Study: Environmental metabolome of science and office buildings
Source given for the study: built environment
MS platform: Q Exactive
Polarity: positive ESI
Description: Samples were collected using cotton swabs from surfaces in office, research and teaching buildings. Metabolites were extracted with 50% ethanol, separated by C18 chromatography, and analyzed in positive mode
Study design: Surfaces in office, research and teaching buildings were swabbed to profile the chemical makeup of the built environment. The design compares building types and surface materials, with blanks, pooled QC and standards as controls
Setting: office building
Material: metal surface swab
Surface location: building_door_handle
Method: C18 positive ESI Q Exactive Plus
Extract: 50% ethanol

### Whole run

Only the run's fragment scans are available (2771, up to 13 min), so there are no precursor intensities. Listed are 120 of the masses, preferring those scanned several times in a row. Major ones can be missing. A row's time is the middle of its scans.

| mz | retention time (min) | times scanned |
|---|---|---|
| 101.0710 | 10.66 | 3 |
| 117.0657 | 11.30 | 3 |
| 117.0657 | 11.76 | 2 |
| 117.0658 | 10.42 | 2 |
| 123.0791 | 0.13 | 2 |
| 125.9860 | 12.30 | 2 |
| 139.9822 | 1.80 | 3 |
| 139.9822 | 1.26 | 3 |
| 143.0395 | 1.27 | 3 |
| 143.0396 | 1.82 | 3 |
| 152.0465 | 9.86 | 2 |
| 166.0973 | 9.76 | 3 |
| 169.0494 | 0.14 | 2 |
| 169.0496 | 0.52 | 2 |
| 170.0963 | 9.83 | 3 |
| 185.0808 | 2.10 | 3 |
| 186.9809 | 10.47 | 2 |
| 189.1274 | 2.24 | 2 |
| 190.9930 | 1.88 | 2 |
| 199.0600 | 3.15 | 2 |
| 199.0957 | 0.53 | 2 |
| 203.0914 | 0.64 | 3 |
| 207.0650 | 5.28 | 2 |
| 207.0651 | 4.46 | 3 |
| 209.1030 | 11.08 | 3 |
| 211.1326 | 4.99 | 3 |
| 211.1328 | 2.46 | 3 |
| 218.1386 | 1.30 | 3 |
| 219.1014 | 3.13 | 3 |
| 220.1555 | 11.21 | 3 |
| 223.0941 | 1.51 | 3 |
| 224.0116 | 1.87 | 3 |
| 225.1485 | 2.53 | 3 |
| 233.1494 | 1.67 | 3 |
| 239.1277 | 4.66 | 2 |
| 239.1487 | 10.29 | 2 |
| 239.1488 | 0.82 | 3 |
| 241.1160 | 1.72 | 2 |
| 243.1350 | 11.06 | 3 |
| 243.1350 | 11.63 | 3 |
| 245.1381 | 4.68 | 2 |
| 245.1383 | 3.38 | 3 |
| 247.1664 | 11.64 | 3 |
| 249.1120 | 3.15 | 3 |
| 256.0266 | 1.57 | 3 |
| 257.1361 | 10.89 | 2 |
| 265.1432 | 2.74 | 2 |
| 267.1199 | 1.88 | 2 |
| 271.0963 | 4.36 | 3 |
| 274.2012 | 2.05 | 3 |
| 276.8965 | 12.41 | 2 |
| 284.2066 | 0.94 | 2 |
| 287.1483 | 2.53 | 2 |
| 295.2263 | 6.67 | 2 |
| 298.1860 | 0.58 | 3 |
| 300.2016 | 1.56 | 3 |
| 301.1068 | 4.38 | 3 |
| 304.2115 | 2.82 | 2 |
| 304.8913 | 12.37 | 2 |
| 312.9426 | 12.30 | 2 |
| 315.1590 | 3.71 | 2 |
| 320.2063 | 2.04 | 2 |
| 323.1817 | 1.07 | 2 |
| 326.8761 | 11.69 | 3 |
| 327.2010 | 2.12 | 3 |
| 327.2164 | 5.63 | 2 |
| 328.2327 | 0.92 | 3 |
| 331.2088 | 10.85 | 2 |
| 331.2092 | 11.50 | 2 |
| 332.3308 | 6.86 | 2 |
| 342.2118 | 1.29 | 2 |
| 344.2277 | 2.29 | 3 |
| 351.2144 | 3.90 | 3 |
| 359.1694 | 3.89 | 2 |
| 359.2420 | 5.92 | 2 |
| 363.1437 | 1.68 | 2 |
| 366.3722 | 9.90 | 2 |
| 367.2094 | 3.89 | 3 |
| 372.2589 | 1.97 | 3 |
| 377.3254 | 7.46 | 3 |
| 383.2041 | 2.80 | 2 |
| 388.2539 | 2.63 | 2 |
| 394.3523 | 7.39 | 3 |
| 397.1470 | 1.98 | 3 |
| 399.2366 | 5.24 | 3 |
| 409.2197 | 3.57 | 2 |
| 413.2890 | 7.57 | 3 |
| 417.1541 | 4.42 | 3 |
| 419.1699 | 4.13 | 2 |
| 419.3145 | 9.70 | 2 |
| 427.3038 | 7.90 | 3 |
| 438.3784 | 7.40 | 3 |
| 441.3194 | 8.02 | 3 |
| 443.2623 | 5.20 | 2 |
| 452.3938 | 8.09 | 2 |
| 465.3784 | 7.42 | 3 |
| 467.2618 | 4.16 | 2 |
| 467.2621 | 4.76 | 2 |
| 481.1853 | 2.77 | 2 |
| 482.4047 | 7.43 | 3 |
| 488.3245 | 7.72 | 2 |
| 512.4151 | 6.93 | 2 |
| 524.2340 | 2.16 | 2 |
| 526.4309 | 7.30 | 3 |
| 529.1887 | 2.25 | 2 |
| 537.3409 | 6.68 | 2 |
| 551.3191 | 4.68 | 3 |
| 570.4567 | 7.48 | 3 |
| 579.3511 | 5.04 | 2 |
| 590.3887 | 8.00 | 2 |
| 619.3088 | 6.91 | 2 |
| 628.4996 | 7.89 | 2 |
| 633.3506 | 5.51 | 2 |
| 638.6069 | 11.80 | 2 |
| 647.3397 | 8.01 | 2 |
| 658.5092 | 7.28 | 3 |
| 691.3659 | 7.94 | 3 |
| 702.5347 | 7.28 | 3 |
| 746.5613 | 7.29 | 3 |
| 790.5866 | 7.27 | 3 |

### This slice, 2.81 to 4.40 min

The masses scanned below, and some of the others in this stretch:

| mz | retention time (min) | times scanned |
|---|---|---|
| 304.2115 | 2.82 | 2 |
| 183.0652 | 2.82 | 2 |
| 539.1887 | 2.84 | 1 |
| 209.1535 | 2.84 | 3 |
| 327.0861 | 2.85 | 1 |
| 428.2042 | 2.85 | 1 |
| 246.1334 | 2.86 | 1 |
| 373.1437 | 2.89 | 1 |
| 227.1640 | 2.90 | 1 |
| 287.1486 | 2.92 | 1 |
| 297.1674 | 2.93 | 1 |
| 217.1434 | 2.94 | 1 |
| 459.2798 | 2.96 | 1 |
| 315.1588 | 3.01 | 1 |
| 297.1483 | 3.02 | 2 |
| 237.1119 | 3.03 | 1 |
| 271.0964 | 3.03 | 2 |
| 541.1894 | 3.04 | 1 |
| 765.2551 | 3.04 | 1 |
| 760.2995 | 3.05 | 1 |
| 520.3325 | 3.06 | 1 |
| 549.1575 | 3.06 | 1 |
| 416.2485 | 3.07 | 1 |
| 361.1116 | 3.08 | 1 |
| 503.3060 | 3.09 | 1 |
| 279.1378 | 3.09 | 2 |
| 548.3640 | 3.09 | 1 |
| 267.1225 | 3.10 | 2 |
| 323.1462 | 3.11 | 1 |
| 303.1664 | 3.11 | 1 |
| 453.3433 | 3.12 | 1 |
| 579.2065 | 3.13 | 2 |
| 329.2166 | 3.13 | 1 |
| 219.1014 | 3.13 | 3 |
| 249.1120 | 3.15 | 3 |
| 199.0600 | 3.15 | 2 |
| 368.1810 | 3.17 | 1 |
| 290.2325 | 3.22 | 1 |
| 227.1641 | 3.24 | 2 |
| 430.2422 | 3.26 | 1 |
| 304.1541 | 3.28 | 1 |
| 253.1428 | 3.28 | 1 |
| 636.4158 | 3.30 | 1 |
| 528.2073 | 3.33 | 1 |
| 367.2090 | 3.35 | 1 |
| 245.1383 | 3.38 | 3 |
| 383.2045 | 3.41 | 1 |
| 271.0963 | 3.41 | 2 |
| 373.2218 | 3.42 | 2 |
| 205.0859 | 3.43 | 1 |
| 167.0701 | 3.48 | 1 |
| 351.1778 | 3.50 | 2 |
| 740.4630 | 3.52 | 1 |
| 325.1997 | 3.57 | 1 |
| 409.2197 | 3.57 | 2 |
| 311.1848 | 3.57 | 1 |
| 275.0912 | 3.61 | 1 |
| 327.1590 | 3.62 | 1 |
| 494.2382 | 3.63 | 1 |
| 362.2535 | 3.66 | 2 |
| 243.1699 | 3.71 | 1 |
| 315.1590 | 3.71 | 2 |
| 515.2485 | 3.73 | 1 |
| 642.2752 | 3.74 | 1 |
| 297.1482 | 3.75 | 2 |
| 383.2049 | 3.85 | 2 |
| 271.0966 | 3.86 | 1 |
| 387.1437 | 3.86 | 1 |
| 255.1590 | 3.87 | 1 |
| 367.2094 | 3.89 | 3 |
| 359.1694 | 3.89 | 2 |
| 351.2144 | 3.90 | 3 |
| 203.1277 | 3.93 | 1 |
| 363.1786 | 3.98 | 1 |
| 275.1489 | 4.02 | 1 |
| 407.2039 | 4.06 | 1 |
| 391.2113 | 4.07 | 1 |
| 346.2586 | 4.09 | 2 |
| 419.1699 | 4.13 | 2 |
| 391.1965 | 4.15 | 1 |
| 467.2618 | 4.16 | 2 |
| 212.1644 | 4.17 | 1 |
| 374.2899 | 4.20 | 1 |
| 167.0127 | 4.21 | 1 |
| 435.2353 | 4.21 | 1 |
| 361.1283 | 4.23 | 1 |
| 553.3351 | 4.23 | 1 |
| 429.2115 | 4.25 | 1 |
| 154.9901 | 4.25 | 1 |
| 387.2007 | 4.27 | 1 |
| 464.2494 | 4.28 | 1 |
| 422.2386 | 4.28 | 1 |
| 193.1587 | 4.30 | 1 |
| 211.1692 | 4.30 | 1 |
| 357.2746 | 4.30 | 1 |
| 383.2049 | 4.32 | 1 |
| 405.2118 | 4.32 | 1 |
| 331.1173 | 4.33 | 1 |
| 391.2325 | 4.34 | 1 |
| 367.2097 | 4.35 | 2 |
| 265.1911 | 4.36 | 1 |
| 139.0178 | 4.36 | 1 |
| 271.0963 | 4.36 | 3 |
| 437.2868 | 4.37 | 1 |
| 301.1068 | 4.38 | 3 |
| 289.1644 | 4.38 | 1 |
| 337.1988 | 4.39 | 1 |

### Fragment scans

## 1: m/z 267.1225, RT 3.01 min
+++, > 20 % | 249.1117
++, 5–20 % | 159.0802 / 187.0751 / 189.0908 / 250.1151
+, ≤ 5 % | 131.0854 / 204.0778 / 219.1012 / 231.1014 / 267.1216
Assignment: Ion C14H19O5+, likely [M+H]+ of C14H18O5; structure open.
Peak formulas, by exact mass: 267.1216 precursor; 249.1117 C14H17O4+ loss of H2O; 231.1014 C14H15O3+ loss of 2 H2O; 219.1012 C13H15O3+ loss of CH4O2; 189.0908 C12H13O2+ loss of C2H6O3; 187.0751 C12H11O2+; 159.0802 C11H11O+; 131.0854 C10H11+

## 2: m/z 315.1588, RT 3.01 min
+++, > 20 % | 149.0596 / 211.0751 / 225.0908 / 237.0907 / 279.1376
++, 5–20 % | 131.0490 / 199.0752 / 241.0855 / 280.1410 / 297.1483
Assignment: Ion formula C19H23O4+; adduct and structure open.
Peak formulas, by exact mass: 297.1483 C19H21O3+ loss of H2O; 279.1376 C19H19O2+ loss of 2 H2O; 241.0855 C15H13O3+ loss of C4H10O; 237.0907 C16H13O2+; 225.0908 C15H13O2+ loss of C4H10O2; 211.0751 C14H11O2+; 199.0752 C13H11O2+; 149.0596 C9H9O2+; 131.0490 C9H7O+

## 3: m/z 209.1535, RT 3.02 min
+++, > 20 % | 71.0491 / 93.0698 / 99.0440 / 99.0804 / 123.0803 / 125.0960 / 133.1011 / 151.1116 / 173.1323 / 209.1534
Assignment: Ion formula C13H21O2+; adduct and structure open.
Peak formulas, by exact mass: 209.1534 precursor; 173.1323 C13H17+ loss of 2 H2O; 151.1116 C10H15O+ loss of C3H6O; 133.1011 C10H13+ loss of C3H8O2; 125.0960 C8H13O+ loss of C5H8O; 123.0803 C8H11O+ loss of C5H10O; 99.0804 C6H11O+; 99.0440 C5H7O2+; 93.0698 C7H9+; 71.0491 C4H7O+

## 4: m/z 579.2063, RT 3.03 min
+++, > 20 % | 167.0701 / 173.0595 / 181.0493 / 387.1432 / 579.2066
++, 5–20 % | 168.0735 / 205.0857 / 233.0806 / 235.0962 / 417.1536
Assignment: Ion formula C28H35O13+; adduct and structure open. Class: Lignan glycosides.
Peak formulas, by exact mass: 579.2066 precursor; 417.1536 C22H25O8+; 387.1432 C21H23O7+; 235.0962 C13H15O4+; 233.0806 C13H13O4+; 205.0857 C12H13O3+; 181.0493 C9H9O4+; 173.0595 C11H9O2+; 167.0701 C9H11O3+
Candidates for C28H36O14 [M+H-H2O]+, with the chance of each: COc1cc(C2OCC3(OC4OC(CO)C(O)C(O)C4O)C(c4cc(OC)c(O)c(OC)c4)OCC23)cc(OC)c1O: 0.15; none of these: 0.85

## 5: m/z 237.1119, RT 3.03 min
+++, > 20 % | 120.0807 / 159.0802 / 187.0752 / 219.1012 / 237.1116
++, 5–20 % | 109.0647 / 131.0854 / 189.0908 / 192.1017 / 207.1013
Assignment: Best formula C13H16O4 as [M+H]+; not identified further.
Peak formulas, by exact mass: 237.1116 precursor; 219.1012 C13H15O3+ loss of H2O; 207.1013 C12H15O3+ loss of CH2O; 189.0908 C12H13O2+ loss of CH4O2; 187.0752 C12H11O2+; 159.0802 C11H11O+ loss of C2H6O3; 131.0854 C10H11+; 109.0647 C7H9O+

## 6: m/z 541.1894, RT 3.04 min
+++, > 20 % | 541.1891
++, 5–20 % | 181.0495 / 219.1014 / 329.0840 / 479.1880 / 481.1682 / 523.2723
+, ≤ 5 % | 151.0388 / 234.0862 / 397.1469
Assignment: Ion C23H34NaO13+, likely [M+Na]+ of C23H34O13; structure open. Class: Saccharolipids.
Peak formulas, by exact mass: 541.1891 precursor; 481.1682 C21H30NaO11+ loss of C2H4O2; 479.1880 C22H32NaO10+ loss of CH2O3; 397.1469 C17H26NaO9+; 329.0840 C12H18NaO9+; 234.0862 C11H15NaO4+•; 219.1014 C13H15O3+; 181.0495 C9H9O4+; 151.0388 C8H7O3+

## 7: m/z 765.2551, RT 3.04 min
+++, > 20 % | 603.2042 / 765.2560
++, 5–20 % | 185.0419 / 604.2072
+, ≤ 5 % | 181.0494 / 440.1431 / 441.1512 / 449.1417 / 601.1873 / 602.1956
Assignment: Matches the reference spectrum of Eleutheroside E. Formula C34H46O18, ion [M+Na]+, structure COc1cc(C2OCC3C(c4cc(OC)c(OC5OC(CO)C(O)C(O)C5O)c(OC)c4)OCC23)cc(OC)c1OC1OC(CO)C(O)C(O)C1O. A positional isomer or stereoisomer could give the same spectrum. Class: Lignan glycosides.
Peak formulas, by exact mass: 765.2560 precursor; 603.2042 C28H36NaO13+; 601.1873 C28H34NaO13+; 449.1417 C20H26NaO10+; 441.1512 C22H26NaO8+; 185.0419 C6H10NaO5+; 181.0494 C9H9O4+

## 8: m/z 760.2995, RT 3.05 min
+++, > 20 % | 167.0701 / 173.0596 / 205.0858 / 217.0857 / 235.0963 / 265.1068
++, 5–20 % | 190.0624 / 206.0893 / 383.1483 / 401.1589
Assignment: Appears at about the same time as scan 7, and the two masses fit one molecule, C34H46O18, as [M+Na]+ there and [M+NH4]+ here. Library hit: Eleutheroside E; C34H46O18; [M+NH4]+; COc1cc(C2OCC3C(c4cc(OC)c(OC5OC(CO)C(O)C(O)C5O)c(OC)c4)OCC23)cc(OC)c1OC1OC(CO)C(O)C(O)C1O. A positional isomer or stereoisomer could give the same spectrum. Compound class: Lignans, neolignans and related compounds > Lignan glycosides.
Peak formulas, by exact mass: 401.1589 C22H25O7+; 383.1483 C22H23O6+; 265.1068 C14H17O5+; 235.0963 C13H15O4+; 217.0857 C13H13O3+; 205.0858 C12H13O3+; 173.0596 C11H9O2+; 167.0701 C9H11O3+

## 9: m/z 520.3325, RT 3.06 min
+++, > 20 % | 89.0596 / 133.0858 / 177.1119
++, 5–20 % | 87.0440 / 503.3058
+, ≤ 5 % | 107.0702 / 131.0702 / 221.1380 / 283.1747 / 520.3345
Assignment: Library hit: undecaethylene glycol; C22H46O12; [M+NH4]+; OCCOCCOCCOCCOCCOCCOCCOCCOCCOCCOCCO. (Organic oxygen compounds / Organooxygen compounds).
Peak formulas, by exact mass: 520.3345 precursor; 503.3058 C22H47O12+ loss of NH3; 221.1380 C10H21O5+ (*CCOCCOCCOCCOCCO); 177.1119 C8H17O4+ (*CCOCCOCCOCCO); 133.0858 C6H13O3+ (*CCOCCOCCO); 131.0702 C6H11O3+; 89.0596 C4H9O2+ (*CCOCCO); 87.0440 C4H7O2+

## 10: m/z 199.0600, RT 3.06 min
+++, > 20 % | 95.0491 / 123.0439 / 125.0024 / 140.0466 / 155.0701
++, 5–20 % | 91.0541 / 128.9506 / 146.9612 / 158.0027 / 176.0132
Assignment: Ion C9H11O5+, likely [M+H]+ of C9H10O5; structure open. Class: Benzene and substituted derivatives.
Peak formulas, by exact mass: 155.0701 C8H11O3+ loss of CO2; 140.0466 C7H8O3+•; 123.0439 C7H7O2+ loss of C2H4O3; 95.0491 C6H7O+; 91.0541 C7H7+

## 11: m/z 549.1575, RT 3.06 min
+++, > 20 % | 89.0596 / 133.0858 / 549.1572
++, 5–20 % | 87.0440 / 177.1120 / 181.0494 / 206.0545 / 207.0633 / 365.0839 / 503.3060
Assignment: Ion C24H30NaO13+, likely [M+Na]+ of C24H30O13; structure open. Class: Tannins.
Peak formulas, by exact mass: 549.1572 precursor; 365.0839 C15H18NaO9+; 207.0633 C9H12NaO4+; 206.0545 C9H11NaO4+•; 181.0494 C9H9O4+; 177.1120 C8H17O4+; 133.0858 C6H13O3+; 89.0596 C4H9O2+; 87.0440 C4H7O2+
Candidates for C24H30O13 [M+Na]+, with the chance of each: COc1cc(C(=O)OCC2OC(Oc3c(OC)cc(CO)cc3OC)C(O)C(O)C2O)cc(OC)c1O (in silico): 0.17; COc1cc(C(=O)OCC2OC(Oc3cc(OC)c(OC)c(OC)c3)C(O)C(O)C2O)cc(OC)c1O: 0.05; none of these: 0.78

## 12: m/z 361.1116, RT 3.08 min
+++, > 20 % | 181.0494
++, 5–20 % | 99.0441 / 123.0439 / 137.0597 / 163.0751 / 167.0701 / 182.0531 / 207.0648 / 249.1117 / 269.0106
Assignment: Ion C15H21O10+, likely [M+H]+ of C15H20O10; structure open.
Peak formulas, by exact mass: 249.1117 C14H17O4+; 207.0648 C11H11O4+; 181.0494 C9H9O4+; 167.0701 C9H11O3+; 163.0751 C10H11O2+; 137.0597 C8H9O2+; 123.0439 C7H7O2+; 99.0441 C5H7O2+
Candidates for C15H20O10 [M+H]+, with the chance of each: COc1cc(C(=O)OCC2OC(O)C(O)C(O)C2O)cc(OC)c1O: 0.35; none of these: 0.65

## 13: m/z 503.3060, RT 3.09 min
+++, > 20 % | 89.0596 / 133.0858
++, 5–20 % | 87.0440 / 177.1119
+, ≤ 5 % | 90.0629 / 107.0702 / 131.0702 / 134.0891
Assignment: Comes out with scan 9, and the two masses fit one molecule, C22H46O12, as [M+NH4]+ there and [M+H]+ here. undecaethylene glycol, C22H46O12, [M+H]+, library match (level 2). SMILES OCCOCCOCCOCCOCCOCCOCCOCCOCCOCCOCCO. Compound class: Organic oxygen compounds > Organooxygen compounds.
Peak formulas, by exact mass: 177.1119 C8H17O4+ (*CCOCCOCCOCCO); 133.0858 C6H13O3+ (*CCOCCOCCO); 131.0702 C6H11O3+; 107.0702 C4H11O3+ (*OCCOCCO); 89.0596 C4H9O2+ (*CCOCCO); 87.0440 C4H7O2+

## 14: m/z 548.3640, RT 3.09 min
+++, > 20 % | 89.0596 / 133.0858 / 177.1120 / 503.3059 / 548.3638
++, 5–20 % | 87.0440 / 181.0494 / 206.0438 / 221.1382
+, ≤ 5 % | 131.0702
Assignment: Ion C24H54NO12+, likely [M+NH4]+ of C24H50O12; structure open. Class: Organooxygen compounds.
Peak formulas, by exact mass: 548.3638 precursor; 503.3059 C22H47O12+ loss of C2H7N; 221.1382 C10H21O5+; 206.0438 C10H8NO4+; 181.0494 C9H9O4+; 177.1120 C8H17O4+; 133.0858 C6H13O3+; 131.0702 C6H11O3+; 89.0596 C4H9O2+; 87.0440 C4H7O2+
Candidates for C24H50O12 [M+NH4]+, with the chance of each: CCOCCOCCOCCOCCOCCOCCOCCOCCOCCOCCOCCO (in silico): 0.13; none of these: 0.87

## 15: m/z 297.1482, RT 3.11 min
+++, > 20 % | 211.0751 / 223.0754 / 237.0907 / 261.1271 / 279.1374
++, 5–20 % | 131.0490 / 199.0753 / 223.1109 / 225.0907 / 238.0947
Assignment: Ion formula C19H21O3+; adduct and structure open.
Peak formulas, by exact mass: 279.1374 C19H19O2+ loss of H2O; 261.1271 C19H17O+ loss of 2 H2O; 237.0907 C16H13O2+ loss of C3H8O; 225.0907 C15H13O2+ loss of C4H8O; 223.1109 C16H15O+ loss of C3H6O2; 223.0754 C15H11O2+ loss of C4H10O; 211.0751 C14H11O2+ loss of C5H10O; 199.0753 C13H11O2+ loss of C6H10O; 131.0490 C9H7O+

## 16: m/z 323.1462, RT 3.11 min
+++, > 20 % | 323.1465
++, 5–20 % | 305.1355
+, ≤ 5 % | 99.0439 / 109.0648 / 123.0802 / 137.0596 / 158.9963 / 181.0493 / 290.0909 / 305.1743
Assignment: Ion C15H24NaO6+, likely [M+Na]+ of C15H24O6; structure open.
Peak formulas, by exact mass: 323.1465 precursor; 305.1355 C15H22NaO5+ loss of H2O; 181.0493 C9H9O4+; 137.0596 C8H9O2+; 123.0802 C8H11O+; 109.0648 C7H9O+; 99.0439 C5H7O2+

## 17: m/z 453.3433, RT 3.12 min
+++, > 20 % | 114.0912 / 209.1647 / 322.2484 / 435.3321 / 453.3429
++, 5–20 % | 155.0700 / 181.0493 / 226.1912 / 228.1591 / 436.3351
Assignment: Ion formula C24H45N4O4+; adduct and structure open. Class: Lactams.
Peak formulas, by exact mass: 453.3429 precursor; 435.3321 C24H43N4O3+ loss of H2O; 322.2484 C18H32N3O2+; 228.1591 C12H22NO3+; 226.1912 C12H24N3O+; 209.1647 C12H21N2O+; 181.0493 C9H9O4+; 155.0700 C8H11O3+; 114.0912 C6H12NO+

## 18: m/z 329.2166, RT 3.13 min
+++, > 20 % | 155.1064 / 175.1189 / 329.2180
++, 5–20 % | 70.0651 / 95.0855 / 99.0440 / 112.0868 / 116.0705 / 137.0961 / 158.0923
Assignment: Ion C15H29N4O4+, likely [M+H]+ of C15H28N4O4; structure open. Class: Carboxylic acids and derivatives.
Peak formulas, by exact mass: 329.2180 precursor; 175.1189 C6H15N4O2+; 158.0923 C6H12N3O2+; 155.1064 C9H15O2+; 137.0961 C9H13O+; 116.0705 C5H10NO2+; 112.0868 C5H10N3+; 99.0440 C5H7O2+; 95.0855 C7H11+; 70.0651 C4H8N+

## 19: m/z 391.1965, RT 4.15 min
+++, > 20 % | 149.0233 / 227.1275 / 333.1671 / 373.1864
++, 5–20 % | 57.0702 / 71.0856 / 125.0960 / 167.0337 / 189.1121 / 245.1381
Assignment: Tentative composition C18H31O9+. Another ion of the same compound would help confirm this.
Peak formulas, by exact mass: 373.1864 C18H29O8+ loss of H2O; 245.1381 C12H21O5+; 227.1275 C12H19O4+; 189.1121 C9H17O4+; 167.0337 C8H7O4+; 149.0233 C8H5O3+; 125.0960 C8H13O+; 71.0856 C5H11+; 57.0702 C4H9+

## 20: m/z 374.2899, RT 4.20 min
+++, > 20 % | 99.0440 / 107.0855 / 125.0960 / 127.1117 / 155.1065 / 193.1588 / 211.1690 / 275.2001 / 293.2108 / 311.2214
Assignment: Tentative composition C20H40NO5+. A better scan would help confirm this.
Peak formulas, by exact mass: 311.2214 C18H31O4+; 293.2108 C18H29O3+; 275.2001 C18H27O2+; 211.1690 C13H23O2+; 193.1588 C13H21O+; 155.1065 C9H15O2+; 127.1117 C8H15O+; 125.0960 C8H13O+; 107.0855 C8H11+; 99.0440 C5H7O2+

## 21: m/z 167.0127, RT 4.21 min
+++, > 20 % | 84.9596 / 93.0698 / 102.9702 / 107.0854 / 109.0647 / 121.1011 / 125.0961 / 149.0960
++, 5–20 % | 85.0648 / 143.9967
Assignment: Likely calcium adduct ion: CaC5H7N2O2+.

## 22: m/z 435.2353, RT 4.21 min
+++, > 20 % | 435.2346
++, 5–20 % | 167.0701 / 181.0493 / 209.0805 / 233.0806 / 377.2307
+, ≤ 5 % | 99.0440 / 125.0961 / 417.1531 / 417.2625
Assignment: Tentative composition C22H36NaO7+.
Peak formulas, by exact mass: 435.2346 precursor; 233.0806 C13H13O4+; 209.0805 C11H13O4+; 181.0493 C9H9O4+; 167.0701 C9H11O3+; 125.0961 C8H13O+; 99.0440 C5H7O2+

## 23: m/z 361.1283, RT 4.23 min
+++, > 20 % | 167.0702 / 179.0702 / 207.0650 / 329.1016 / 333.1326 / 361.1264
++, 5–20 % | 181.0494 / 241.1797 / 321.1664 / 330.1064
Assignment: Ion C19H21O7+, likely [M+H]+ of C19H20O7; structure open.
Peak formulas, by exact mass: 361.1264 precursor; 333.1326 C18H21O6+ loss of CO; 329.1016 C18H17O6+ loss of CH4O; 207.0650 C11H11O4+; 181.0494 C9H9O4+; 179.0702 C10H11O3+; 167.0702 C9H11O3+

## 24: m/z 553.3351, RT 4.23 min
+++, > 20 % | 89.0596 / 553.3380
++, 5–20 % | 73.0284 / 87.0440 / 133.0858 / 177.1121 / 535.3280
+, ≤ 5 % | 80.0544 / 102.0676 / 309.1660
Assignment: Tentative formulas, best first: C28H50NaO9+ 0.47. Low-mass fragments fit 133.0858 C6H13O3+, 89.0596 C4H9O2+, 87.0440 C4H7O2+, 73.0284 C3H5O2+. Commonly read as 133.0858 (polyethylene glycol unit), 89.0596 (polyethylene glycol unit), though other structures fit.

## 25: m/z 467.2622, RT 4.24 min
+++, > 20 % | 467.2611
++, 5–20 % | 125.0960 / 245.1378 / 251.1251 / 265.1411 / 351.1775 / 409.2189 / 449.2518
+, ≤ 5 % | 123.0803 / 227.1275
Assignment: Tentative composition C23H40NaO8+. A better scan would help confirm this.
Peak formulas, by exact mass: 467.2611 precursor; 449.2518 C23H38NaO7+ loss of H2O; 409.2189 C20H34NaO7+ loss of C3H6O; 351.1775 C17H28NaO6+; 265.1411 C13H22NaO4+; 251.1251 C12H20NaO4+; 245.1378 C12H21O5+; 227.1275 C12H19O4+; 125.0960 C8H13O+; 123.0803 C8H11O+

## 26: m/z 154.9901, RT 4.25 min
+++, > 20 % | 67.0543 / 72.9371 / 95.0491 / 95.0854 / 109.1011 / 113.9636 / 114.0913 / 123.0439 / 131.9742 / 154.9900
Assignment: Likely iron adduct ion: FeC4H7N2O+. A better scan would help confirm this.

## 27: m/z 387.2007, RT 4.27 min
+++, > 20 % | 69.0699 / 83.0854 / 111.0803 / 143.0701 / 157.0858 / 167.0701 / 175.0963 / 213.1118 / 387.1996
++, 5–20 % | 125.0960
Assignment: Tentative composition C19H31O8+.
Peak formulas, by exact mass: 387.1996 precursor; 213.1118 C11H17O4+; 175.0963 C8H15O4+; 167.0701 C9H11O3+; 157.0858 C8H13O3+; 143.0701 C7H11O3+; 125.0960 C8H13O+; 111.0803 C7H11O+; 83.0854 C6H11+; 69.0699 C5H9+

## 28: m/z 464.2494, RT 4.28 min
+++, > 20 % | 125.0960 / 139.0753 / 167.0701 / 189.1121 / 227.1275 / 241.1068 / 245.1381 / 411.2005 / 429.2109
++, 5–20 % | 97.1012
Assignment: Tentative composition C21H38NO10+.
Peak formulas, by exact mass: 429.2109 C21H33O9+ loss of H2O + NH3; 411.2005 C21H31O8+ loss of 2 H2O + NH3; 245.1381 C12H21O5+; 241.1068 C12H17O5+; 227.1275 C12H19O4+; 189.1121 C9H17O4+; 167.0701 C9H11O3+; 139.0753 C8H11O2+; 125.0960 C8H13O+; 97.1012 C7H13+

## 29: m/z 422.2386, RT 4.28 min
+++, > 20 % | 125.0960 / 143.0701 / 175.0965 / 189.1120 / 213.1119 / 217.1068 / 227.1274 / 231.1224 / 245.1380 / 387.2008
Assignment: Tentative composition C19H36NO9+.
Peak formulas, by exact mass: 387.2008 C19H31O8+ loss of H2O + NH3; 245.1380 C12H21O5+; 231.1224 C11H19O5+; 227.1274 C12H19O4+; 217.1068 C10H17O5+; 213.1119 C11H17O4+; 189.1120 C9H17O4+; 175.0965 C8H15O4+; 143.0701 C7H11O3+; 125.0960 C8H13O+

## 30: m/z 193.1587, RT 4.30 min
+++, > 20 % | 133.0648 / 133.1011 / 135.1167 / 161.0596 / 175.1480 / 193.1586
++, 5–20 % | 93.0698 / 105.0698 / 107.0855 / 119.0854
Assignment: Ion C13H21O+, likely [M+H]+ of C13H20O; structure open.
Peak formulas, by exact mass: 193.1586 precursor; 175.1480 C13H19+ loss of H2O; 135.1167 C10H15+ loss of C3H6O; 133.1011 C10H13+ loss of C3H8O; 119.0854 C9H11+ loss of C4H10O; 107.0855 C8H11+ loss of C5H10O; 105.0698 C8H9+ loss of C5H12O; 93.0698 C7H9+
Candidates for C13H20O [M+H]+, with the chance of each: 1-(3-methyl-6-prop-1-en-2-ylcyclohex-2-en-1-yl)propan-2-one, C=C(C)C1CCC(C)=CC1CC(C)=O: 0.08; CC(=O)CCC1=C(C)C=CCC1(C)C: 0.08; none of these: 0.84

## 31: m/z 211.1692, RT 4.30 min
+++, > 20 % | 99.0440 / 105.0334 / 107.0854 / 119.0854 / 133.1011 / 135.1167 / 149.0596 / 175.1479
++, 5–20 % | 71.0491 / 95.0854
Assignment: Ion C13H23O2+, likely [M+H]+ of C13H22O2; structure open.
Peak formulas, by exact mass: 175.1479 C13H19+ loss of 2 H2O; 135.1167 C10H15+ loss of C3H8O2; 133.1011 C10H13+; 107.0854 C8H11+; 99.0440 C5H7O2+; 95.0854 C7H11+; 71.0491 C4H7O+

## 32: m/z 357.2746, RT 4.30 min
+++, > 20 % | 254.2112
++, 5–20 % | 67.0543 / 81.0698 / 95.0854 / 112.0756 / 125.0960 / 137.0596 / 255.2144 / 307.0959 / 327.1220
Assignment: Tentative composition C19H37N2O4+.
Peak formulas, by exact mass: 254.2112 C15H28NO2+; 137.0596 C8H9O2+; 125.0960 C8H13O+; 112.0756 C6H10NO+; 95.0854 C7H11+; 81.0698 C6H9+; 67.0543 C5H7+
Candidates for C19H36N2O4 [M+H]+, with the chance of each: CCCCCCCC(=O)CCCC(=O)NCCC[N+](C)(C)CC(=O)[O-] (in silico): 0.11; none of these: 0.89

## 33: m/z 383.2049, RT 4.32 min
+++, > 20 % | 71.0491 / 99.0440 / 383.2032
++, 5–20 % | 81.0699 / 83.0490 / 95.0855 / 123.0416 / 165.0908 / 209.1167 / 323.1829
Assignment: Tentative composition C18H32NaO7+. Another ion of the same compound would help confirm this.
Peak formulas, by exact mass: 383.2032 precursor; 323.1829 C16H28NaO5+ loss of C2H4O2; 209.1167 C12H17O3+; 165.0908 C10H13O2+; 123.0416 C5H8NaO2+; 99.0440 C5H7O2+; 95.0855 C7H11+; 83.0490 C5H7O+; 81.0699 C6H9+; 71.0491 C4H7O+

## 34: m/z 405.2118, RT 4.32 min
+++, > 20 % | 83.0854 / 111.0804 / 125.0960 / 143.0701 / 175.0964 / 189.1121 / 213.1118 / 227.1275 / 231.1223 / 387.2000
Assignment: Tentative composition C19H33O9+.
Peak formulas, by exact mass: 387.2000 C19H31O8+ loss of H2O; 231.1223 C11H19O5+; 227.1275 C12H19O4+; 213.1118 C11H17O4+; 189.1121 C9H17O4+; 175.0964 C8H15O4+; 143.0701 C7H11O3+; 125.0960 C8H13O+; 111.0804 C7H11O+; 83.0854 C6H11+

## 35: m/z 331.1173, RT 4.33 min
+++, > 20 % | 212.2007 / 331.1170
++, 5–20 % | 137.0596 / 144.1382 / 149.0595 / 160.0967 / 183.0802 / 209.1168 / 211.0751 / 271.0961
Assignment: Ion C18H19O6+, likely [M+H]+ of C18H18O6; structure open. A better scan would help confirm this.
Peak formulas, by exact mass: 331.1170 precursor; 271.0961 C16H15O4+ loss of C2H4O2; 211.0751 C14H11O2+; 183.0802 C13H11O+; 149.0595 C9H9O2+; 137.0596 C8H9O2+

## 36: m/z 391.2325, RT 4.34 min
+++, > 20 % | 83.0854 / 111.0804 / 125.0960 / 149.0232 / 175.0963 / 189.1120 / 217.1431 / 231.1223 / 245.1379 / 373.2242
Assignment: Tentative composition C19H35O8+.
Peak formulas, by exact mass: 245.1379 C12H21O5+; 231.1223 C11H19O5+; 217.1431 C11H21O4+; 189.1120 C9H17O4+; 175.0963 C8H15O4+; 149.0232 C8H5O3+; 125.0960 C8H13O+; 111.0804 C7H11O+; 83.0854 C6H11+

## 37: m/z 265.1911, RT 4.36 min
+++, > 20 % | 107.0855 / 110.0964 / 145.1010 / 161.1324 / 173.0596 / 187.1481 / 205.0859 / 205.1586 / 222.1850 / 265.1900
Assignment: Tentative formulas, best first: C15H25N2O2+ 0.83. If C15H25N2O2+: peaks explained: 222.1850 C14H24NO+, 205.1586 C14H21O+, 187.1481 C14H19+, 161.1324 C12H17+, 145.1010 C11H13+, 110.0964 C7H12N+, 107.0855 C8H11+. Losses from the precursor: HNCO to 222.1850.

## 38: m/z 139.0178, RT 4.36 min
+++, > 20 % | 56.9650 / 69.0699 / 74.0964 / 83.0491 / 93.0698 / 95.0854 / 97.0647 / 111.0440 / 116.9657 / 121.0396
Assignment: No annotation.

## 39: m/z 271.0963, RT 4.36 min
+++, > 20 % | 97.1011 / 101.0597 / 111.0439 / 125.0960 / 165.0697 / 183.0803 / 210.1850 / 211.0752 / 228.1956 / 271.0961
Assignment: Ion C16H15O4+, likely [M+H]+ of C16H14O4; structure open.
Peak formulas, by exact mass: 271.0961 precursor; 211.0752 C14H11O2+ loss of C2H4O2; 183.0803 C13H11O+ loss of C3H4O3; 165.0697 C13H9+; 111.0439 C6H7O2+; 101.0597 C5H9O2+
Candidates for C16H14O4 [M+H]+, with the chance of each: COc1cc(C=Cc2ccc(O)c(C=O)c2)ccc1O: 0.11; COc1cc(C=Cc2ccc(O)cc2)cc(C=O)c1O (in silico): 0.05; none of these: 0.84

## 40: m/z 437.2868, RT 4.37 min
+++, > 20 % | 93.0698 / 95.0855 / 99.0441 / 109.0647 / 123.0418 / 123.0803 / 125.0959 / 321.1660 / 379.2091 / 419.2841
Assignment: Low-mass fragments fit 125.0959 C8H13O+, 123.0803 C8H11O+, 109.0647 C7H9O+, 99.0441 C5H7O2+, 95.0855 C7H11+, 93.0698 C7H9+.

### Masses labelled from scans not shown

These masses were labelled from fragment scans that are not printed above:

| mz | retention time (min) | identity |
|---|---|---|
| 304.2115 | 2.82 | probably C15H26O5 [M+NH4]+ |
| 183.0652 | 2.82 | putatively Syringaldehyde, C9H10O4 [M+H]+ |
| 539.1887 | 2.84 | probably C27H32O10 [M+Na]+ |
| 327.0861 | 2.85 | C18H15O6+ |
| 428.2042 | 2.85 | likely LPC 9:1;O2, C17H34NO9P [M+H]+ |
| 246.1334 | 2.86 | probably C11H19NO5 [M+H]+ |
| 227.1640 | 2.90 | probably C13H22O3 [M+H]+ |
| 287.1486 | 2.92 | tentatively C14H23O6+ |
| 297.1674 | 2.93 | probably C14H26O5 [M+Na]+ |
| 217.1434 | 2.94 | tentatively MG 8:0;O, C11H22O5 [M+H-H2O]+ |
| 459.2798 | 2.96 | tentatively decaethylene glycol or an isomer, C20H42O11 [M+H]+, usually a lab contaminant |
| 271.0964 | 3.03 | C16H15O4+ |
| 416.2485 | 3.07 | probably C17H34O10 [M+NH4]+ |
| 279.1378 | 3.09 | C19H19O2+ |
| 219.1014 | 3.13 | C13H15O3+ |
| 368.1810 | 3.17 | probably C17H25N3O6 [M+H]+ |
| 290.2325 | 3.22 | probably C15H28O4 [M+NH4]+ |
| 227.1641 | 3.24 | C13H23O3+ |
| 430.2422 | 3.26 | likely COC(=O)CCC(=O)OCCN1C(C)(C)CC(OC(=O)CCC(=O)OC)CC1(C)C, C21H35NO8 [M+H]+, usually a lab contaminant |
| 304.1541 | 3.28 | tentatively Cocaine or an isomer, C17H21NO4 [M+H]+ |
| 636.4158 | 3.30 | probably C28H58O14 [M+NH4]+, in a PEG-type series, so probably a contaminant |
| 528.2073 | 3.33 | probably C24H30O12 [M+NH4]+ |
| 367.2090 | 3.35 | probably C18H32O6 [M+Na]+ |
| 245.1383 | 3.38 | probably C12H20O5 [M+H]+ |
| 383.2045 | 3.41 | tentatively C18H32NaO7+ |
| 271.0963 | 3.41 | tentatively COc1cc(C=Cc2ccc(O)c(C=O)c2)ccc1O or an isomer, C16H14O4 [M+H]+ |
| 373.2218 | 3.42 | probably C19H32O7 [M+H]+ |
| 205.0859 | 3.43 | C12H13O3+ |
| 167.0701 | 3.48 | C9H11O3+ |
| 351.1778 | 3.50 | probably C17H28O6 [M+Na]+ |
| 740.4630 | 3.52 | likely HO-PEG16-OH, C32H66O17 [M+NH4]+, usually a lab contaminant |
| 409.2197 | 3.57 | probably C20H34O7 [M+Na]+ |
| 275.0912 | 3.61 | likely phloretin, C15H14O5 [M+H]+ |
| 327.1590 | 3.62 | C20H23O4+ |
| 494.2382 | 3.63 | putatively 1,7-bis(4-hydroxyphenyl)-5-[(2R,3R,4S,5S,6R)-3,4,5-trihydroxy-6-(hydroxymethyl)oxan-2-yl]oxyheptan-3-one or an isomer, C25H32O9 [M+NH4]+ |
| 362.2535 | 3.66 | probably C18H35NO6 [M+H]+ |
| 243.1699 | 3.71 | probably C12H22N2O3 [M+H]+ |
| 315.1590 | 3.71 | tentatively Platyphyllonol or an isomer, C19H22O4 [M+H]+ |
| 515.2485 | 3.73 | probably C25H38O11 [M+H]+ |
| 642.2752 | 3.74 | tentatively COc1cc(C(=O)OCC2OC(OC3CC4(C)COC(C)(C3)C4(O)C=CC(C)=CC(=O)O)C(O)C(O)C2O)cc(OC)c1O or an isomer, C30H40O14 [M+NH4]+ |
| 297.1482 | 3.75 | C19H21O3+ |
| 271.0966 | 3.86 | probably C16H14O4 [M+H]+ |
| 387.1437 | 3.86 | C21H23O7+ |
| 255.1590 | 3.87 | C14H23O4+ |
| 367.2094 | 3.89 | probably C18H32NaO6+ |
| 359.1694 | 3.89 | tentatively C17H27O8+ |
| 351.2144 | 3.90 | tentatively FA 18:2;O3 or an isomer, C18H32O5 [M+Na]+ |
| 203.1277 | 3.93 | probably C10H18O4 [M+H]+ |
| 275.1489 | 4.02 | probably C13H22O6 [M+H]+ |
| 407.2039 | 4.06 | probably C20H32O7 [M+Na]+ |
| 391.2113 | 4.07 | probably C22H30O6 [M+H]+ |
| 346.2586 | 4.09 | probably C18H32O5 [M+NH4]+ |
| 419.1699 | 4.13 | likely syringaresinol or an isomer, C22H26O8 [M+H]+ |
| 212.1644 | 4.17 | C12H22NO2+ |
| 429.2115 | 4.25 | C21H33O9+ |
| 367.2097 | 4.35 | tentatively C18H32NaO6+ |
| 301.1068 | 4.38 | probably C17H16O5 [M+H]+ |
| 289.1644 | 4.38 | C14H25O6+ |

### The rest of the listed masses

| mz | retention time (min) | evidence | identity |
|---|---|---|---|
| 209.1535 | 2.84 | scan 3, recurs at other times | C13H21O2+ (perhaps background, or a peak's tail) |
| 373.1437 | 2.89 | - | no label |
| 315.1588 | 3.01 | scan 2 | C19H23O4+ |
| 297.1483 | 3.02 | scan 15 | C19H21O3+ |
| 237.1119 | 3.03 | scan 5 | probably C13H16O4 [M+H]+ |
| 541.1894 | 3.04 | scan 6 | probably C23H34O13 [M+Na]+ |
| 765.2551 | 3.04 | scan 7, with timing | probably [M+Na]+ of the molecule that gives 760.2995 (putatively Eleutheroside E or an isomer) |
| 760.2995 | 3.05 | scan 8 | putatively Eleutheroside E or an isomer, C34H46O18 [M+NH4]+ |
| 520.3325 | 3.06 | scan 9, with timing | probably [M+NH4]+ of the molecule that gives 503.3060 (putatively undecaethylene glycol), usually a lab contaminant |
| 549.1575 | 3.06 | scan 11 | probably C24H30O13 [M+Na]+ |
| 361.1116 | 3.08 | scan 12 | probably C15H20O10 [M+H]+ |
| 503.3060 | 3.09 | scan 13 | putatively undecaethylene glycol, C22H46O12 [M+H]+, usually a lab contaminant |
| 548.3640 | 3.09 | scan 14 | probably C24H50O12 [M+NH4]+, in a PEG-type series, so probably a contaminant |
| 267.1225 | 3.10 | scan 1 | probably C14H18O5 [M+H]+ |
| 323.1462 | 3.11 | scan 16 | probably C15H24O6 [M+Na]+ |
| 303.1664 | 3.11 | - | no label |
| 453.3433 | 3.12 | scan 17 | C24H45N4O4+ |
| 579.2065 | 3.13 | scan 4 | C28H35O13+ |
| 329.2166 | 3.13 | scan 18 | probably C15H28N4O4 [M+H]+ |
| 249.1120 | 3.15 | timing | probably [M+H-H2O]+ of the molecule that gives 267.1225 (C14H18O5) |
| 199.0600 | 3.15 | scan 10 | probably C9H10O5 [M+H]+ |
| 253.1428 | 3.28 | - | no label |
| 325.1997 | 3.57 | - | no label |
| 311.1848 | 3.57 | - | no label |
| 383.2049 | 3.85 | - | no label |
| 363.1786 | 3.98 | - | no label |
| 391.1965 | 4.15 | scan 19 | tentatively C18H31O9+ |
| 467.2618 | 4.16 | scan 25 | tentatively C23H40NaO8+ |
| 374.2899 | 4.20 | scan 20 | tentatively C20H40NO5+ |
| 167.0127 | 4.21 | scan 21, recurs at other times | probably a calcium adduct ion (perhaps background, or a peak's tail) |
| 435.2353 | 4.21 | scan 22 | tentatively C22H36NaO7+ |
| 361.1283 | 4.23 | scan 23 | probably C19H20O7 [M+H]+ |
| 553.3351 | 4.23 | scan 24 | no label |
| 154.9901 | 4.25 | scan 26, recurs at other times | probably an iron adduct ion (perhaps background, or a peak's tail) |
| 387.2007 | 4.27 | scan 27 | tentatively C19H31O8+ |
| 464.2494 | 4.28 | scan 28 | tentatively C21H38NO10+ |
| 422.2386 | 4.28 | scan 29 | tentatively C19H36NO9+ |
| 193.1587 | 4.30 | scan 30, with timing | probably [M+H-H2O]+ of the molecule that gives 211.1692 (C13H22O2) |
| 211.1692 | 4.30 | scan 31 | probably C13H22O2 [M+H]+ |
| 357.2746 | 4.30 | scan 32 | tentatively C19H37N2O4+ |
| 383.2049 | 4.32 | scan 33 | tentatively C18H32NaO7+ |
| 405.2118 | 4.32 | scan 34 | tentatively C19H33O9+ |
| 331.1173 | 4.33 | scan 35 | probably C18H18O6 [M+H]+ |
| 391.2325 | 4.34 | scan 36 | tentatively C19H35O8+ |
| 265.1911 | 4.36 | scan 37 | no label |
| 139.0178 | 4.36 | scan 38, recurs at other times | no label (perhaps background, or a peak's tail) |
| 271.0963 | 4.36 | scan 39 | probably C16H14O4 [M+H]+ |
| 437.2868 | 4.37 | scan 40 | no label |
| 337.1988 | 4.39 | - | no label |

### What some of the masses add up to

- At 3.05 min, 2 masses probably come from one molecule, putatively Eleutheroside E or an isomer (C34H46O18): 760.2995 [M+NH4]+ and 765.2551 [M+Na]+.
- At 3.09 min, 2 masses probably come from one molecule, putatively undecaethylene glycol (C22H46O12), usually a lab contaminant: 503.3060 [M+H]+ and 520.3325 [M+NH4]+.
- At 3.10 min, 2 masses probably come from one molecule, C14H18O5: 267.1225 [M+H]+ and 249.1120 [M+H-H2O]+.
- At 4.30 min, 2 masses probably come from one molecule, C13H22O2: 211.1692 [M+H]+ and 193.1587 [M+H-H2O]+.